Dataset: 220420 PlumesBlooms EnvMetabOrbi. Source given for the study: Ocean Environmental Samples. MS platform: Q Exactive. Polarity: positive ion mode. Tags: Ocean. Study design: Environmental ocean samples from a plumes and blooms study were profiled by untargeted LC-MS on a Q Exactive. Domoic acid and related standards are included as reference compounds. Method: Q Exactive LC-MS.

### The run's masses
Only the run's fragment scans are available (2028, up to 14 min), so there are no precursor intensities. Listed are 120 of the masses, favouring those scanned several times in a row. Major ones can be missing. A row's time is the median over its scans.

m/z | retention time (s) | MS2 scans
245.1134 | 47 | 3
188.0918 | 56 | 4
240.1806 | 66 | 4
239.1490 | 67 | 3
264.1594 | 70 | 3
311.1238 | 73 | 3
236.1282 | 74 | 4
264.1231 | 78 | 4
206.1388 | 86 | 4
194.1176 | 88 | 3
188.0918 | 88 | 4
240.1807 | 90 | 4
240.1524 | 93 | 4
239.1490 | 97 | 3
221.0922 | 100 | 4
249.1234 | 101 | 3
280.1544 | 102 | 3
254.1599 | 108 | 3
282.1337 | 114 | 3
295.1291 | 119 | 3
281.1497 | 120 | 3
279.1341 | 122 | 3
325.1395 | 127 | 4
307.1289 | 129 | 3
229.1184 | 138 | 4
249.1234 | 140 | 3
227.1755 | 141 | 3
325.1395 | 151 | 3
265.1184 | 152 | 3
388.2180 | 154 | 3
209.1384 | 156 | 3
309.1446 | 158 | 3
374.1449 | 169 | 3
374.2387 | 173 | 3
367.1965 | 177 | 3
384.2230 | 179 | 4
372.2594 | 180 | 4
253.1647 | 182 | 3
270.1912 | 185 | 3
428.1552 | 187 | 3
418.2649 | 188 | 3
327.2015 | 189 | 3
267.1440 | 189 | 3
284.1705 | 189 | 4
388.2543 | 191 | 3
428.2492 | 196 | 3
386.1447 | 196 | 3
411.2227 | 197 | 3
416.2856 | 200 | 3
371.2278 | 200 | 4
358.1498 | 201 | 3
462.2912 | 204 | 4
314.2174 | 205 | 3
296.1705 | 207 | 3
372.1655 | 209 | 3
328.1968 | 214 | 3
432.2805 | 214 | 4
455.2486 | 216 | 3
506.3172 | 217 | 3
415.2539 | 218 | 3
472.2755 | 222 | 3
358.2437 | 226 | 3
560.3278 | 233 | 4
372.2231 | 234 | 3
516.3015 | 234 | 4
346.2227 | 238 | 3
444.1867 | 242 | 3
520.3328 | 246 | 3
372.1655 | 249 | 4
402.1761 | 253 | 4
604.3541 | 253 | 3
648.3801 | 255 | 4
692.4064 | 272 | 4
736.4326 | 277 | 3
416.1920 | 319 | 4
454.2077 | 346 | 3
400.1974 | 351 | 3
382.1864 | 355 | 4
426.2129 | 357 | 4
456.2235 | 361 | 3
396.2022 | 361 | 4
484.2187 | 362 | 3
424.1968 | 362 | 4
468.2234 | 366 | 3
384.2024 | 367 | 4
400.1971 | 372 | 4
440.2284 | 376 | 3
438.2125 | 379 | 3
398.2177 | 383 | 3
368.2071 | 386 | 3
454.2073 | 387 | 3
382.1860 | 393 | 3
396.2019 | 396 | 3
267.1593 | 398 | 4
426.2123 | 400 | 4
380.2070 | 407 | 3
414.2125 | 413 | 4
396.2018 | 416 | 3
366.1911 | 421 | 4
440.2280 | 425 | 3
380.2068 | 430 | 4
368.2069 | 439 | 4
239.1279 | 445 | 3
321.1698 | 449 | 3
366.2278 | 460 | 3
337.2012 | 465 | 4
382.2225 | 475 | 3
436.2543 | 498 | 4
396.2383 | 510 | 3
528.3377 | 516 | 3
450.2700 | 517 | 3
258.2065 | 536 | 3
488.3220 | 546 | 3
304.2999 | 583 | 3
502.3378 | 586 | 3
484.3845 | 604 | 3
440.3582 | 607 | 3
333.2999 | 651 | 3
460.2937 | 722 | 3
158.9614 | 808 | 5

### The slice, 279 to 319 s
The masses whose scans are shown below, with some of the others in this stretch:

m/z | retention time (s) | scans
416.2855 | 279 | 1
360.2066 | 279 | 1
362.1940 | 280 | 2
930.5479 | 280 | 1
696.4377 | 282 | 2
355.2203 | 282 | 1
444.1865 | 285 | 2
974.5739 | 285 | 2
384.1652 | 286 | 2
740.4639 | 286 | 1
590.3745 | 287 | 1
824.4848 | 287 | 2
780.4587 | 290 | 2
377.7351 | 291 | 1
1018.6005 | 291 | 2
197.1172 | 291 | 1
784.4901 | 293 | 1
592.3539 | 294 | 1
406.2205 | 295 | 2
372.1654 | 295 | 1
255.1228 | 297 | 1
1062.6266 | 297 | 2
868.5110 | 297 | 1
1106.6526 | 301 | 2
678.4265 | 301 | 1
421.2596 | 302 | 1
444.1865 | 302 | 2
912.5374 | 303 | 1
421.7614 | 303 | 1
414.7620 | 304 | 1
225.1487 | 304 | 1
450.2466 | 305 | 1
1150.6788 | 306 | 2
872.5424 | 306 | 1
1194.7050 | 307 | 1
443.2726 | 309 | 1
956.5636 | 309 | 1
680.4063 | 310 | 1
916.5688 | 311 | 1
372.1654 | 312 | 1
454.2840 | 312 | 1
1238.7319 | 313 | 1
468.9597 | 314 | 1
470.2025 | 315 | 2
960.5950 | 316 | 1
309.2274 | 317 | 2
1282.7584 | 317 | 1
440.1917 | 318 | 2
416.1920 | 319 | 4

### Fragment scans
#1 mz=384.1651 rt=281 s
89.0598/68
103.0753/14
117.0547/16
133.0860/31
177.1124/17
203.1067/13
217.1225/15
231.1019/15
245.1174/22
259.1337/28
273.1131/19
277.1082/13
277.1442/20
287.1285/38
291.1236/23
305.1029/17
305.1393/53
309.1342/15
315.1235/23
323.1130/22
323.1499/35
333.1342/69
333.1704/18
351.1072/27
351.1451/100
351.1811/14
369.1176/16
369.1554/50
Best ion formula, uncertain: C18H26NO8+.
Peaks: m/z 89.0598 C4H9O2+ | m/z 103.0753 C5H11O2+ | m/z 117.0547 C5H9O3+ | m/z 133.0860 C6H13O3+ | m/z 177.1124 C8H17O4+ | m/z 203.1067 C13H15O2+ | m/z 217.1225 C14H17O2+ | m/z 231.1019 C14H15O3+ | m/z 245.1174 C15H17O3+ | m/z 259.1337 C16H19O3+ | m/z 273.1131 C16H17O4+ | m/z 277.1082 C15H17O5+ | m/z 277.1442 C16H21O4+ | m/z 287.1285 C17H19O4+ | m/z 291.1236 C16H19O5+ | m/z 305.1029 C16H17O6+ | m/z 305.1393 C17H21O5+ | m/z 309.1342 C16H21O6+ | m/z 323.1130 C16H19O7+ | m/z 323.1499 C17H23O6+

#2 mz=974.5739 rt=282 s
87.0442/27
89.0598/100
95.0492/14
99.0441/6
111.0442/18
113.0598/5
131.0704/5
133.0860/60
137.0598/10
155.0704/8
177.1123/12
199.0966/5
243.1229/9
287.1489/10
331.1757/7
Small ions: 155.0704 C8H11O3+, 137.0598 C8H9O2+, 133.0860 C6H13O3+, 113.0598 C6H9O2+, 111.0442 C6H7O2+, 99.0441 C5H7O2+, 95.0492 C6H7O+, 89.0598 C4H9O2+, 87.0442 C4H7O2+. Possible markers: 133.0860 (polyethylene glycol unit), 89.0598 (polyethylene glycol unit).

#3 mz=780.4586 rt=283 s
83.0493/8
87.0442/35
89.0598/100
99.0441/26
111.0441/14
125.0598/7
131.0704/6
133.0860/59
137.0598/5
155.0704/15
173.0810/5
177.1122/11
Small ions: 155.0704 C8H11O3+, 133.0860 C6H13O3+, 131.0704 C6H11O3+, 125.0598 C7H9O2+, 111.0441 C6H7O2+, 99.0441 C5H7O2+, 89.0598 C4H9O2+, 87.0442 C4H7O2+, 83.0493 C5H7O+. Possible markers: 133.0860 (polyethylene glycol unit), 89.0598 (polyethylene glycol unit).

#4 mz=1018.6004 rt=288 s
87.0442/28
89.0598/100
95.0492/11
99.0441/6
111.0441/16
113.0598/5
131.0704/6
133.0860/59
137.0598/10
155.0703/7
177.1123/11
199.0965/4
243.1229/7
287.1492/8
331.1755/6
Best ion formula, uncertain: C44H92NO24+. Another ion of the same compound would help confirm this.
Peaks: m/z 87.0442 C4H7O2+ | m/z 89.0598 C4H9O2+ | m/z 95.0492 C6H7O+ | m/z 99.0441 C5H7O2+ | m/z 111.0441 C6H7O2+ | m/z 113.0598 C6H9O2+ | m/z 131.0704 C6H11O3+ | m/z 133.0860 C6H13O3+ | m/z 137.0598 C8H9O2+ | m/z 155.0703 C8H11O3+ | m/z 177.1123 C8H17O4+ | m/z 199.0965 C10H15O4+ | m/z 243.1229 C12H19O5+ | m/z 287.1492 C14H23O6+ | m/z 331.1755 C16H27O7+

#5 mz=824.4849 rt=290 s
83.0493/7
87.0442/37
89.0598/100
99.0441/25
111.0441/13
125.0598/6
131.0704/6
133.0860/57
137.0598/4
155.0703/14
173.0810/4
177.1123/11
Best ion formula, uncertain: C36H74NO19+.
Peaks: m/z 83.0493 C5H7O+ | m/z 87.0442 C4H7O2+ | m/z 89.0598 C4H9O2+ | m/z 99.0441 C5H7O2+ | m/z 111.0441 C6H7O2+ | m/z 125.0598 C7H9O2+ | m/z 131.0704 C6H11O3+ | m/z 133.0860 C6H13O3+ | m/z 137.0598 C8H9O2+ | m/z 155.0703 C8H11O3+ | m/z 173.0810 C8H13O4+ | m/z 177.1123 C8H17O4+
Possible structures for C36H70O19 [M+NH4]+ (probability): OCCOCCOCCOCCOCCOCCOCCOCCOC1COC2C(OCCOCCOCCOCCOCCOCCOCCO)COC12 (in silico) (9%) | OCCOCCOCCOCCOCCOCCOCCOCCOCCOC1COC2C(OCCOCCOCCOCCOCCOCCO)COC12 (in silico) (3%) | something else (88%)

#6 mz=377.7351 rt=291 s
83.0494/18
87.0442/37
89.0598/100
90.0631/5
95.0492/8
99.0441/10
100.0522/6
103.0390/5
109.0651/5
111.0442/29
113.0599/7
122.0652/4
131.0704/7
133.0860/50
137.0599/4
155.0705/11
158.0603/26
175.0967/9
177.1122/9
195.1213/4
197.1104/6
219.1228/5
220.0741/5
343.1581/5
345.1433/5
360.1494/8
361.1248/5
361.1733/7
Small ions: 155.0705 C8H11O3+, 133.0860 C6H13O3+, 131.0704 C6H11O3+, 113.0599 C6H9O2+, 111.0442 C6H7O2+, 103.0390 C4H7O3+, 99.0441 C5H7O2+, 95.0492 C6H7O+, 89.0598 C4H9O2+, 87.0442 C4H7O2+, 83.0494 C5H7O+. Possible markers: 133.0860 (polyethylene glycol unit), 89.0598 (polyethylene glycol unit).

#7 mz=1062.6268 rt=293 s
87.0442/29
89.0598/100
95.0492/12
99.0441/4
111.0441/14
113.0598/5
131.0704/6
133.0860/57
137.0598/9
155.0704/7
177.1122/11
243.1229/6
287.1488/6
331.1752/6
Small ions: 155.0704 C8H11O3+, 137.0598 C8H9O2+, 133.0860 C6H13O3+, 131.0704 C6H11O3+, 113.0598 C6H9O2+, 111.0441 C6H7O2+, 95.0492 C6H7O+, 89.0598 C4H9O2+, 87.0442 C4H7O2+. Possible markers: 133.0860 (polyethylene glycol unit), 89.0598 (polyethylene glycol unit).

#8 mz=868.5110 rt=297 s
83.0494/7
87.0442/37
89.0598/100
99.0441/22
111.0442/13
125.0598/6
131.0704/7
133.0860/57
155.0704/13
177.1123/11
Small ions: 155.0704 C8H11O3+, 133.0860 C6H13O3+, 131.0704 C6H11O3+, 125.0598 C7H9O2+, 111.0442 C6H7O2+, 99.0441 C5H7O2+, 89.0598 C4H9O2+, 87.0442 C4H7O2+, 83.0494 C5H7O+. Possible markers: 133.0860 (polyethylene glycol unit), 89.0598 (polyethylene glycol unit).

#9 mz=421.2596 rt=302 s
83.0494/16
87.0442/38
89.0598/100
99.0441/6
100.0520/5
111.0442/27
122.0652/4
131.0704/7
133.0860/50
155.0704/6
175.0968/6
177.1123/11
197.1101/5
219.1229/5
Small ions: 155.0704 C8H11O3+, 133.0860 C6H13O3+, 131.0704 C6H11O3+, 111.0442 C6H7O2+, 99.0441 C5H7O2+, 89.0598 C4H9O2+, 87.0442 C4H7O2+, 83.0494 C5H7O+. Possible markers: 133.0860 (polyethylene glycol unit), 89.0598 (polyethylene glycol unit). Candidate ion formulas, none certain: C24H37O6+ 0.24.

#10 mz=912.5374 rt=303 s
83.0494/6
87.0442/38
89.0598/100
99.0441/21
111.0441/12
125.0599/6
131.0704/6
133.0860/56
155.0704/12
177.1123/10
Small ions: 155.0704 C8H11O3+, 133.0860 C6H13O3+, 131.0704 C6H11O3+, 125.0599 C7H9O2+, 111.0441 C6H7O2+, 99.0441 C5H7O2+, 89.0598 C4H9O2+, 87.0442 C4H7O2+, 83.0494 C5H7O+. Possible markers: 133.0860 (polyethylene glycol unit), 89.0598 (polyethylene glycol unit).

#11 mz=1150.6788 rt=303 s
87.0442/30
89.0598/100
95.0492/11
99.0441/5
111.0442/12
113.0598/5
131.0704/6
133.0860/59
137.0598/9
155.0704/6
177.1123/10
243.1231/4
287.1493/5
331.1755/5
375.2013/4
Small ions: 155.0704 C8H11O3+, 137.0598 C8H9O2+, 133.0860 C6H13O3+, 131.0704 C6H11O3+, 113.0598 C6H9O2+, 111.0442 C6H7O2+, 95.0492 C6H7O+, 89.0598 C4H9O2+, 87.0442 C4H7O2+. Possible markers: 133.0860 (polyethylene glycol unit), 89.0598 (polyethylene glycol unit).

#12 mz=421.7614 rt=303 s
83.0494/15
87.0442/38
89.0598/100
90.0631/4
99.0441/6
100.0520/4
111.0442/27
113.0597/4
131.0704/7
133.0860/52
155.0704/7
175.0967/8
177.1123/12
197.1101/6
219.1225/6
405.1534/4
Small ions: 155.0704 C8H11O3+, 133.0860 C6H13O3+, 131.0704 C6H11O3+, 111.0442 C6H7O2+, 99.0441 C5H7O2+, 89.0598 C4H9O2+, 87.0442 C4H7O2+, 83.0494 C5H7O+. Possible markers: 133.0860 (polyethylene glycol unit), 89.0598 (polyethylene glycol unit).

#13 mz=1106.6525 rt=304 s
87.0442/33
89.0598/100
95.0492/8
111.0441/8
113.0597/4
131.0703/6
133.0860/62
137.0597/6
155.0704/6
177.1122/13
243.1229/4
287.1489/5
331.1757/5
Ion C48H100NO26+, likely [2M+NH4]+ of C24H48O13; structure open. Another ion of the same compound would help confirm this.
Peaks: m/z 87.0442 C4H7O2+ | m/z 89.0598 C4H9O2+ | m/z 95.0492 C6H7O+ | m/z 111.0441 C6H7O2+ | m/z 113.0597 C6H9O2+ | m/z 131.0703 C6H11O3+ | m/z 133.0860 C6H13O3+ | m/z 137.0597 C8H9O2+ | m/z 155.0704 C8H11O3+ | m/z 177.1122 C8H17O4+ | m/z 243.1229 C12H19O5+ | m/z 287.1489 C14H23O6+ | m/z 331.1757 C16H27O7+

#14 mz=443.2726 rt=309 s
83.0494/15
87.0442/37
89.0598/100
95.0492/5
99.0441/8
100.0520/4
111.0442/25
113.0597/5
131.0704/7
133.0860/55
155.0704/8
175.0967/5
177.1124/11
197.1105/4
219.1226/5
Small ions: 155.0704 C8H11O3+, 133.0860 C6H13O3+, 131.0704 C6H11O3+, 113.0597 C6H9O2+, 111.0442 C6H7O2+, 99.0441 C5H7O2+, 89.0598 C4H9O2+, 87.0442 C4H7O2+, 83.0494 C5H7O+. Possible markers: 133.0860 (polyethylene glycol unit), 89.0598 (polyethylene glycol unit).

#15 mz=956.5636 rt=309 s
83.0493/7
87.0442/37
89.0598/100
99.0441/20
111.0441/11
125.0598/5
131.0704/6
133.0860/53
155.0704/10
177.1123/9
Best ion formula, uncertain: C42H86NO22+.
Peaks: m/z 83.0493 C5H7O+ | m/z 87.0442 C4H7O2+ | m/z 89.0598 C4H9O2+ | m/z 99.0441 C5H7O2+ | m/z 111.0441 C6H7O2+ | m/z 125.0598 C7H9O2+ | m/z 131.0704 C6H11O3+ | m/z 133.0860 C6H13O3+ | m/z 155.0704 C8H11O3+ | m/z 177.1123 C8H17O4+
Possible structures for C42H82O22 [M+NH4]+ (probability): OCCOCCOCCOCCOCCOCCOCCOCCOCCOC1COC2C(OCCOCCOCCOCCOCCOCCOCCOCCOCCO)COC12 (in silico) (11%) | something else (89%)

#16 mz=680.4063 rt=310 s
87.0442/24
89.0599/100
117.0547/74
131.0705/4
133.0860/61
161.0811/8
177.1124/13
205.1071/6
[M+NH4]+ of C29H58O16; best candidate, uncertain: COC(=O)COCCOCCOCCOCCOCCOCCOCCOCCOCCOCCOCCOCCOCCO. Class: Carboxylic acids and derivatives.
Peaks: m/z 87.0442 C4H7O2+ | m/z 89.0599 C4H9O2+ | m/z 117.0547 C5H9O3+ | m/z 131.0705 C6H11O3+ | m/z 133.0860 C6H13O3+ | m/z 161.0811 C7H13O4+ | m/z 177.1124 C8H17O4+ | m/z 205.1071 C9H17O5+
Possible structures for C29H58O16 [M+NH4]+ (probability): COC(=O)COCCOCCOCCOCCOCCOCCOCCOCCOCCOCCOCCOCCOCCO (68%) | O=C(O)CCOCCOCCOCCOCCOCCOCCOCCOCCOCCOCCOCCOCCOCCO (3%) | something else (29%)

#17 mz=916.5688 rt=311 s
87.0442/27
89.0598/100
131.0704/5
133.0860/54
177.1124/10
[M+NH4]+ of C40H82O21, probably OCCOCCOCCOCCOCCOCCOCCOCCOCCOCCOCCOCCOCCOCCOCCOCCOCCOCCOCCOCCO.
Peaks: m/z 87.0442 C4H7O2+ | m/z 89.0598 C4H9O2+ | m/z 131.0704 C6H11O3+ | m/z 133.0860 C6H13O3+ | m/z 177.1124 C8H17O4+
Possible structures for C40H82O21 [M+NH4]+ (probability): OCCOCCOCCOCCOCCOCCOCCOCCOCCOCCOCCOCCOCCOCCOCCOCCOCCOCCOCCOCCO (77%) | something else (23%)

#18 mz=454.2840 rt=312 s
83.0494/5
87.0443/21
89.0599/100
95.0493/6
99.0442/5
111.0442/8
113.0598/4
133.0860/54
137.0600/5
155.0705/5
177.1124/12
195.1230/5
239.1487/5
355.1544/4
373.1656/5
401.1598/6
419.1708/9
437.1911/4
Small ions: 133.0860 C6H13O3+, 111.0442 C6H7O2+, 99.0442 C5H7O2+, 95.0493 C6H7O+, 89.0599 C4H9O2+, 87.0443 C4H7O2+. Possible markers: 133.0860 (polyethylene glycol unit), 89.0599 (polyethylene glycol unit).

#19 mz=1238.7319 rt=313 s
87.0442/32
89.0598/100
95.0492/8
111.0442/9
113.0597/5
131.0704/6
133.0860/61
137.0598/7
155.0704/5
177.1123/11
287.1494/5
Small ions: 137.0598 C8H9O2+, 133.0860 C6H13O3+, 131.0704 C6H11O3+, 113.0597 C6H9O2+, 111.0442 C6H7O2+, 95.0492 C6H7O+, 89.0598 C4H9O2+, 87.0442 C4H7O2+. Possible markers: 133.0860 (polyethylene glycol unit), 89.0598 (polyethylene glycol unit).

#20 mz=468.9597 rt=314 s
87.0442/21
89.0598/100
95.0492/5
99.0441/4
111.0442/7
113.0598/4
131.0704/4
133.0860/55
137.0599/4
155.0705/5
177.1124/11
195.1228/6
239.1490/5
Small ions: 133.0860 C6H13O3+, 111.0442 C6H7O2+, 95.0492 C6H7O+, 89.0598 C4H9O2+, 87.0442 C4H7O2+. Possible markers: 133.0860 (polyethylene glycol unit), 89.0598 (polyethylene glycol unit).

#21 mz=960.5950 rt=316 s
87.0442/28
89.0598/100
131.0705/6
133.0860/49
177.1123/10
[M+NH4]+ of C42H86O22, probably OCCOCCOCCOCCOCCOCCOCCOCCOCCOCCOCCOCCOCCOCCOCCOCCOCCOCCOCCOCCOCCO. Class: Organooxygen compounds.
Peaks: m/z 87.0442 C4H7O2+ | m/z 89.0598 C4H9O2+ | m/z 131.0705 C6H11O3+ | m/z 133.0860 C6H13O3+ | m/z 177.1123 C8H17O4+
Possible structures for C42H86O22 [M+NH4]+ (probability): OCCOCCOCCOCCOCCOCCOCCOCCOCCOCCOCCOCCOCCOCCOCCOCCOCCOCCOCCOCCOCCO (77%) | something else (23%)

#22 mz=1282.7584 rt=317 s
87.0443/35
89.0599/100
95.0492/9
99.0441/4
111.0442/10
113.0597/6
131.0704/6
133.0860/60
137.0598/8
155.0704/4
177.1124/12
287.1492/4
[2M+NH4]+ of C28H56O15; best candidate, uncertain: CC(=O)OCCOCCOCCOCCOCCOCCOCCOCCOCCOCCOCCOCCOCCO. Another ion of the same compound would help confirm this.
Peaks: m/z 87.0443 C4H7O2+ | m/z 89.0599 C4H9O2+ | m/z 95.0492 C6H7O+ | m/z 99.0441 C5H7O2+ | m/z 111.0442 C6H7O2+ | m/z 113.0597 C6H9O2+ | m/z 131.0704 C6H11O3+ | m/z 133.0860 C6H13O3+ | m/z 137.0598 C8H9O2+ | m/z 155.0704 C8H11O3+ | m/z 177.1124 C8H17O4+ | m/z 287.1492 C14H23O6+

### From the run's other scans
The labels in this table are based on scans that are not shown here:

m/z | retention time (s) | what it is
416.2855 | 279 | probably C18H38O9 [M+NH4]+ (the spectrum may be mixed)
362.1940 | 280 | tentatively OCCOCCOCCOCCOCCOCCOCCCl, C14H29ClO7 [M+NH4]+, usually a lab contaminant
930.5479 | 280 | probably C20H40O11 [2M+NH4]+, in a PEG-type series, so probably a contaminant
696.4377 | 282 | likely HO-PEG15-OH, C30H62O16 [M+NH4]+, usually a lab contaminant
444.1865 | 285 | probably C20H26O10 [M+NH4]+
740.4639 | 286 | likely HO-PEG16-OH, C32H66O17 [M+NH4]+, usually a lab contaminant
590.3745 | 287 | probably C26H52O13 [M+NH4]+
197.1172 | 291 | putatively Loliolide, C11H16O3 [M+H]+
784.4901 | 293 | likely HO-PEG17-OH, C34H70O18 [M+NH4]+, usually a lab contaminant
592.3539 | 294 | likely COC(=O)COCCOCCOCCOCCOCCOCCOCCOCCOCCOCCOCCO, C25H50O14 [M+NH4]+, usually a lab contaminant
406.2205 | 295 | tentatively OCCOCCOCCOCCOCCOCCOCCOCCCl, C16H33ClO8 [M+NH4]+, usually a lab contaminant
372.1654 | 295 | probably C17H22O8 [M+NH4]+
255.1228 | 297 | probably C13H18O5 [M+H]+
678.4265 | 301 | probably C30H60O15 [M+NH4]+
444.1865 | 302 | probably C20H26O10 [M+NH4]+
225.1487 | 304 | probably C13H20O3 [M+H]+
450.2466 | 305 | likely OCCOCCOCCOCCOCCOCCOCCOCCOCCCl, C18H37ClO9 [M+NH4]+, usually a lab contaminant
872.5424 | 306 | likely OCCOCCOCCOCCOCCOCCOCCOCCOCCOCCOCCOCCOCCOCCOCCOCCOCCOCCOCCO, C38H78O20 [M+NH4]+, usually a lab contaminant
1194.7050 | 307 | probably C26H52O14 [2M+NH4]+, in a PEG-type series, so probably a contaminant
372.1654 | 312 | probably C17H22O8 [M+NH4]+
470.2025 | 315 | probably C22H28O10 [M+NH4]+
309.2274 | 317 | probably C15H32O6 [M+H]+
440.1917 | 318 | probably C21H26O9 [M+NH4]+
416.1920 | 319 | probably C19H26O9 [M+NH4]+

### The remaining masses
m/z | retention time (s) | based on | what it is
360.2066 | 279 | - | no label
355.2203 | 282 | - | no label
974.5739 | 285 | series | likely a PEG-type polymer or detergent, in a series with steps of C2H4O
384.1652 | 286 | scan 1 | tentatively C18H26NO8+
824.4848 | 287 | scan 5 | tentatively C36H74NO19+, in a PEG-type series, so probably a contaminant
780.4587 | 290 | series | likely a PEG-type polymer or detergent, in a series with steps of C2H4O
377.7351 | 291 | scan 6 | no label
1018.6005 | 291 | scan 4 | tentatively C44H92NO24+, in a PEG-type series, so probably a contaminant
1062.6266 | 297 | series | likely a PEG-type polymer or detergent, in a series with steps of C2H4O
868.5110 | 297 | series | likely a PEG-type polymer or detergent, in a series with steps of C2H4O
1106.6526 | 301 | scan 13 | probably C24H48O13 [2M+NH4]+, in a PEG-type series, so probably a contaminant
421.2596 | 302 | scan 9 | no label
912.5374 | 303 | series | likely a PEG-type polymer or detergent, in a series with steps of C2H4O
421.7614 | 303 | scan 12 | no label
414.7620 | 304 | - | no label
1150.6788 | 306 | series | likely a PEG-type polymer or detergent, in a series with steps of C2H4O
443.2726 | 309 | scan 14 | no label
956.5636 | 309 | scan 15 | tentatively C42H86NO22+, in a PEG-type series, so probably a contaminant
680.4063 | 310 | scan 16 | tentatively COC(=O)COCCOCCOCCOCCOCCOCCOCCOCCOCCOCCOCCOCCOCCO, C29H58O16 [M+NH4]+, usually a lab contaminant
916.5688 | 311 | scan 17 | likely OCCOCCOCCOCCOCCOCCOCCOCCOCCOCCOCCOCCOCCOCCOCCOCCOCCOCCOCCOCCO, C40H82O21 [M+NH4]+, usually a lab contaminant
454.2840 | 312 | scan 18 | no label
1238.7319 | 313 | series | likely a PEG-type polymer or detergent, in a series with steps of C2H4O
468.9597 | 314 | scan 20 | no label
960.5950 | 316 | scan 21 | likely OCCOCCOCCOCCOCCOCCOCCOCCOCCOCCOCCOCCOCCOCCOCCOCCOCCOCCOCCOCCOCCO, C42H86O22 [M+NH4]+, usually a lab contaminant
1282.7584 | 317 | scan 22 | tentatively CC(=O)OCCOCCOCCOCCOCCOCCOCCOCCOCCOCCOCCOCCOCCO, C28H56O15 [2M+NH4]+, usually a lab contaminant